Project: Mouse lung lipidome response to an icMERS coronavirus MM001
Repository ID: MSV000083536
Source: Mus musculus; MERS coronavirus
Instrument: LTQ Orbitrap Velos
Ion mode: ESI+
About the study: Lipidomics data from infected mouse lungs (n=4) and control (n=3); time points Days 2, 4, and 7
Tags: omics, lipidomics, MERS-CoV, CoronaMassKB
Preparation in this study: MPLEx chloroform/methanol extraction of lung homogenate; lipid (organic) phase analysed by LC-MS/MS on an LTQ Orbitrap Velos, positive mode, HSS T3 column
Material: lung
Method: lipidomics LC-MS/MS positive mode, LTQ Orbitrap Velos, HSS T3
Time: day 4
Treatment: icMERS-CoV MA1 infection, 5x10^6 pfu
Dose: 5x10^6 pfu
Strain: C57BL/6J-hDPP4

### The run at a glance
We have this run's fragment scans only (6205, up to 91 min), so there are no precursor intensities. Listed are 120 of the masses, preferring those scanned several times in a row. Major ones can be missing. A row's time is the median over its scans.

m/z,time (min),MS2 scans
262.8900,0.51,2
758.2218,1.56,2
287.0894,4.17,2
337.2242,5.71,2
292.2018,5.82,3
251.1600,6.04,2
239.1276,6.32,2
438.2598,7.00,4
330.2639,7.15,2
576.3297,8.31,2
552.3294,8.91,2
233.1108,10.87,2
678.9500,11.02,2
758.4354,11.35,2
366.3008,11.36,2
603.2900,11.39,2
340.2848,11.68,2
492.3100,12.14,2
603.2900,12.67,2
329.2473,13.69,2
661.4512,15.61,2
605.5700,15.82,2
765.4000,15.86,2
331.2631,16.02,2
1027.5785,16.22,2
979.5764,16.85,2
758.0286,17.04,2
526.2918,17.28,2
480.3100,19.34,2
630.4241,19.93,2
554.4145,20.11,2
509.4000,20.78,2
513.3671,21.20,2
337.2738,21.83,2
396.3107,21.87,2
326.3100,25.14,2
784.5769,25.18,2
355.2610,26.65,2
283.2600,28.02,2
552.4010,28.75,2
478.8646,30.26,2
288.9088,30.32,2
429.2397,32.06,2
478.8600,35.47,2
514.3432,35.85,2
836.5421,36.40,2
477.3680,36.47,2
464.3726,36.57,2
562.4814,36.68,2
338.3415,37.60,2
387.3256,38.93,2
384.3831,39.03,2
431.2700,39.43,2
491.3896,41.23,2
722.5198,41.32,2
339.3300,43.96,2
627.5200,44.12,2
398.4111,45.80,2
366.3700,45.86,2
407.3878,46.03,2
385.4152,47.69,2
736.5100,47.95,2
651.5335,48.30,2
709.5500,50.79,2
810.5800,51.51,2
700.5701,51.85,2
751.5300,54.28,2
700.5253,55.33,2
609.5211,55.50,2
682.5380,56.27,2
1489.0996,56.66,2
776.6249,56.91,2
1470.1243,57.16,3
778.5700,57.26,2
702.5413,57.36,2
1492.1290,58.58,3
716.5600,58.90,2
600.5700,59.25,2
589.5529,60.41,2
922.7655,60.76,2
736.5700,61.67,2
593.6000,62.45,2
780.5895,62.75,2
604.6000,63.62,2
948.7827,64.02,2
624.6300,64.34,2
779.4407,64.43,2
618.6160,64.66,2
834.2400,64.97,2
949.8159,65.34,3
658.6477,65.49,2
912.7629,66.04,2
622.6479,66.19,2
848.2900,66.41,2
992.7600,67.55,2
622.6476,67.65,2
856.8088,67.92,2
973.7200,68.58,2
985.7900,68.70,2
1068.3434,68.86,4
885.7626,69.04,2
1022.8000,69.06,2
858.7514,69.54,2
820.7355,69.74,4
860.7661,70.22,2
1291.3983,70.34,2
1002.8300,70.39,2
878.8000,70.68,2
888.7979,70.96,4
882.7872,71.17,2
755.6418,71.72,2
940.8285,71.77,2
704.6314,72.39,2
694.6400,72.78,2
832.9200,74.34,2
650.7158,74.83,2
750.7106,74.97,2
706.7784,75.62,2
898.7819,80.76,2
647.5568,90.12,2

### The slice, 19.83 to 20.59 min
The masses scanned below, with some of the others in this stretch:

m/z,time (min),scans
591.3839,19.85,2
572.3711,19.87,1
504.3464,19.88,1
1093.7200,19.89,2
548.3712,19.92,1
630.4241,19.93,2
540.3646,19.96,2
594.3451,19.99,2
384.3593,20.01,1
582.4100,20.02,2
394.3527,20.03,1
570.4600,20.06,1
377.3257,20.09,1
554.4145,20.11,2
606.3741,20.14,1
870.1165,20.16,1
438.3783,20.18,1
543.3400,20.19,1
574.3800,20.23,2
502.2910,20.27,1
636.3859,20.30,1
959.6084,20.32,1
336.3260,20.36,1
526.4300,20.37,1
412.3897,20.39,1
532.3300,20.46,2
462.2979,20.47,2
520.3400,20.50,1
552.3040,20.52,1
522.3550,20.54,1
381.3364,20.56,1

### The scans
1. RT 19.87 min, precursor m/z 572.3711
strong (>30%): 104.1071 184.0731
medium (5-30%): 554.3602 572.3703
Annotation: Level 3: LPC 22:4 | C30H54NO7P | [M+H]+. The chain is known only by its carbons and double bonds.

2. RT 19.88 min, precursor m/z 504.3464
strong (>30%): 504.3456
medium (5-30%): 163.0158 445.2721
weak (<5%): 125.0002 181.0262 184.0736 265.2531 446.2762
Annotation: Composition C26H51NO6P+; not identified further. Confidence 0.98. Likely class: Glycerophospholipids.

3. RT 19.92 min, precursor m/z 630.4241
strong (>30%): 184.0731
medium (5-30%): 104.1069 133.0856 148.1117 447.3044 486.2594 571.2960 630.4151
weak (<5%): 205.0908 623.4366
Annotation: By mass alone: 148.1117 C10H14N+, 104.1069 C5H14NO+. Commonly read as 104.1069 (choline), though other structures fit. No confident formula. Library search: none.

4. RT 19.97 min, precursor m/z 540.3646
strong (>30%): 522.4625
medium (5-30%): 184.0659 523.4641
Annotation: Composition C26H55NO8P+; not identified further. A better scan would help confirm this. Some main peaks are unassigned, so the spectrum may be mixed.

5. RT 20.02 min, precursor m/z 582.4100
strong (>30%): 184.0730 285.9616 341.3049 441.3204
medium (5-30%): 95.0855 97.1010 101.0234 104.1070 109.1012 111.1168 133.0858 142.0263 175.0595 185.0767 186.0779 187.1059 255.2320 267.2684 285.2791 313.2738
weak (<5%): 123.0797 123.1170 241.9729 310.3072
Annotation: Ion formula probably C29H61NO8P+. A better scan would help confirm this. Confidence 0.72.

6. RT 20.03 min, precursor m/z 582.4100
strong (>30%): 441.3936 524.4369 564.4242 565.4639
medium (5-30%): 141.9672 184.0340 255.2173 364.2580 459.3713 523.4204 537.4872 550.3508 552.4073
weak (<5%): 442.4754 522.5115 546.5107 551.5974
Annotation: Losses from the precursor: C2H8NO4P to 441.3936. Peaks explained: 441.3936 C27H53O4+, 364.2580 C18H39NO4P+. Ion formula probably C29H61NO8P+.

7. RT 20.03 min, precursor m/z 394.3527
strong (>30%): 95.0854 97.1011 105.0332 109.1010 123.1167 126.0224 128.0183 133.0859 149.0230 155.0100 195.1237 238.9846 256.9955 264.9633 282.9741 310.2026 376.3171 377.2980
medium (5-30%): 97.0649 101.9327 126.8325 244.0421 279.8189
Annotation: Ion formula probably C21H48NO5+. This ion alone may not settle the call.

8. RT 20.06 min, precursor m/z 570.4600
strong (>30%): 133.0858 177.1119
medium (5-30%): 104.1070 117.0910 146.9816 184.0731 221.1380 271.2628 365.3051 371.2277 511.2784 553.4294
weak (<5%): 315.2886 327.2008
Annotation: Likely formula C29H60O9 ([M+NH4]+, ion C29H64NO9+). Confidence 0.96.
Candidates for C29H60O9 [M+NH4]+, with the chance of each:
  CCCCCCCCCCCCCOCCOCCOCCOCCOCCOCCOCCOCCO 0.26
  CC(C)CCCCCCCCCCOCCOCCOCCOCCOCCOCCOCCOCCO 0.05
  not listed 0.69

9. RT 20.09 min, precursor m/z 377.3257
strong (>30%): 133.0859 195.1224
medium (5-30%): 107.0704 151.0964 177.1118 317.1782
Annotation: Assigned ions: 195.1224 C8H19O5+, 151.0964 C6H15O4+. Likely formula C21H44O5 ([M+H]+, ion C21H45O5+). Confidence 0.98. Likely class: Organooxygen compounds.

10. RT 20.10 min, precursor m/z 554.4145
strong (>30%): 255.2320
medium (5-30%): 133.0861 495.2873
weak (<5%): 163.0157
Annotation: Tentative formulas, best first: C28H61NO7P+ 0.22. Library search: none.

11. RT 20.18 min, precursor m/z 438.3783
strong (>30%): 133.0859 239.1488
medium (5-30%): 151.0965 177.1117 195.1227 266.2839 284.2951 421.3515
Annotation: Likely formula C23H48O6 ([M+NH4]+, ion C23H52NO6+). Confidence 0.94. Likely class: Organooxygen compounds.
Candidates for C23H48O6 [M+NH4]+, with the chance of each:
  2-[2-[2-[2-(2-tridecoxyethoxy)ethoxy]ethoxy]ethoxy]ethanol, CCCCCCCCCCCCCOCCOCCOCCOCCOCCO 0.21
  not listed 0.79

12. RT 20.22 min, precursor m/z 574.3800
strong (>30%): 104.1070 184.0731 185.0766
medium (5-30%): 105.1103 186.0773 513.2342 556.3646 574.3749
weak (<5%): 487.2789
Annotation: Fragment formulas: 487.2789 C25H44O7P+, 184.0731 C5H15NO4P+, 104.1070 C5H14NO+. Likely formula C30H56NO7P ([M+H]+, ion C30H57NO7P+). Confidence 0.93. Likely class: Glycerophospholipids.

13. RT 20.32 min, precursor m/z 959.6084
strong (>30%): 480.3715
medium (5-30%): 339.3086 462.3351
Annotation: Tentatively the lipid LPE 18:1 (C23H46NO7P, [2M+H]+). This ion alone may not settle the call. Confidence 0.52.

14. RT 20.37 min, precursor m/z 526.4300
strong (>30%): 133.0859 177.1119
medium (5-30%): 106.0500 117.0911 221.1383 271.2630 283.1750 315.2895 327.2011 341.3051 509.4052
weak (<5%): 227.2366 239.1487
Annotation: Fragments: 509.4052 C27H57O8+, 327.2011 C14H31O8+, 283.1750 C12H27O7+, 271.2630 C17H35O2+, 239.1487 C10H23O6+, 117.0911 C6H13O2+. Likely formula C27H56O8 ([M+NH4]+, ion C27H60NO8+). Confidence 0.96.
Candidates for C27H56O8 [M+NH4]+, with the chance of each:
  CCCCCCCCCCCCCOCCOCCOCCOCCOCCOCCOCCO 0.23
  CC(C)CCCCCCCCCCOCCOCCOCCOCCOCCOCCOCCO 0.15
  not listed 0.62

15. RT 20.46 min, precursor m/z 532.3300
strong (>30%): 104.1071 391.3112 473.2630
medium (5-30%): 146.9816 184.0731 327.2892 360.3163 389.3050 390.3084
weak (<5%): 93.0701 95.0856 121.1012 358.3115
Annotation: Losses from the precursor: C2H8NO4P to 391.3112. By mass alone: 104.1071 C5H14NO+. Commonly read as 104.1071 (choline), though other structures fit. No confident formula. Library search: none.

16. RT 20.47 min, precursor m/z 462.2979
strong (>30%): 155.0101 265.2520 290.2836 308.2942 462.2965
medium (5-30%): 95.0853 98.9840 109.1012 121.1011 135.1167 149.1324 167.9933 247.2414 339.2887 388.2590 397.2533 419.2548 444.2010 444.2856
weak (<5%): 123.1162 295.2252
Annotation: Losses from the precursor: H2O to 444.2856. By mass alone: 149.1324 C11H17+, 135.1167 C10H15+, 121.1011 C9H13+, 109.1012 C8H13+, 95.0853 C7H11+. Tentative formulas, best first: C23H45NO6P+ 0.88. If right, neutral C23H44NO6P, [M+H]+. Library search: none. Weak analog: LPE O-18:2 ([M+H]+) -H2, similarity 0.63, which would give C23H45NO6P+.

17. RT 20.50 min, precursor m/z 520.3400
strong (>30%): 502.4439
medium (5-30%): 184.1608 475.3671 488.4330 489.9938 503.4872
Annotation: Ion formula probably C26H51NO7P+. A better scan would help confirm this. Some main peaks are unassigned, so the spectrum may be mixed.

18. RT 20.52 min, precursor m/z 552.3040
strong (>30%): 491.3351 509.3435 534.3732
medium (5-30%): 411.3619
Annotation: Composition C27H48NNaO7P+; not identified further. A better scan would help confirm this.

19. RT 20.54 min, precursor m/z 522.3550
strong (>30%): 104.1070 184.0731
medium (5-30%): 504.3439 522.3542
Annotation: Peaks explained: 184.0731 C5H15NO4P+, 104.1070 C5H14NO+. Level 3: LPC 18:1 | C26H52NO7P | [M+H]+.

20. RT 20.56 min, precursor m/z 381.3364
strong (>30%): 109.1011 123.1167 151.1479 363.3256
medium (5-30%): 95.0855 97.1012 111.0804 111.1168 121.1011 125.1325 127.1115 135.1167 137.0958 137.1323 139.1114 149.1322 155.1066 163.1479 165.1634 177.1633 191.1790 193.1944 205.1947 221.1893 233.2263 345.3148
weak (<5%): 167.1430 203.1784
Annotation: Fragments: 363.3256 C24H43O2+, 123.1167 C9H15+, 109.1011 C8H13+. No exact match. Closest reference: FA 22:1 ([M+H]+ 339.3258), shifted by +42.0106 (+C2H2O). So [M+H]+ of C24H44O3. The formula is firmer than the structure.

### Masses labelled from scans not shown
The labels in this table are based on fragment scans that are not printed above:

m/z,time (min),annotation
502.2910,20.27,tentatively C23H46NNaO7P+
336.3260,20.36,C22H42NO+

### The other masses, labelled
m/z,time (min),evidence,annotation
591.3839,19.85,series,"likely a PEG-type polymer or detergent, in a series with steps of C2H4O"
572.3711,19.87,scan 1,"LPC 22:4, C30H54NO7P [M+H]+"
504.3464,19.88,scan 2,C26H51NO6P+
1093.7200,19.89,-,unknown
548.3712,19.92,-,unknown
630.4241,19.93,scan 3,unknown
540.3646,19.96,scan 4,probably C26H55NO8P+ (the spectrum may be mixed)
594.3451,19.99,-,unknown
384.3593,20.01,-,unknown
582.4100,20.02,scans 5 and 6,tentatively C29H61NO8P+
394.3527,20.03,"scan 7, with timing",probably [M+NH4]+ of the molecule that gives 377.3257 (C21H44O5)
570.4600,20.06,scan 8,probably C29H60O9 [M+NH4]+
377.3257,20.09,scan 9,probably C21H44O5 [M+H]+
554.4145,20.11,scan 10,unknown
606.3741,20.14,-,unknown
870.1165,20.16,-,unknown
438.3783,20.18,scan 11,probably C23H48O6 [M+NH4]+
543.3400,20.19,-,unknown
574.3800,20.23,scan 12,probably C30H56NO7P [M+H]+
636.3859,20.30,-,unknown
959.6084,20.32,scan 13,"tentatively LPE 18:1, C23H46NO7P [2M+H]+"
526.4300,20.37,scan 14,probably C27H56O8 [M+NH4]+
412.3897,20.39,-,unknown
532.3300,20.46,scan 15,unknown
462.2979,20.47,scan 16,unknown
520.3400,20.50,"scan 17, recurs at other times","tentatively C26H51NO7P+ (the spectrum may be mixed) (perhaps background, or a peak's tail)"
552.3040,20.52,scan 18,probably C27H48NNaO7P+
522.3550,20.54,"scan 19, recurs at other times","LPC 18:1, C26H52NO7P [M+H]+ (perhaps background, or a peak's tail)"
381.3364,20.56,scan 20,probably C24H44O3 [M+H]+

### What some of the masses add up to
- At 20.09 min, 2 masses probably come from one molecule, C21H44O5: 377.3257 [M+H]+ and 394.3527 [M+NH4]+.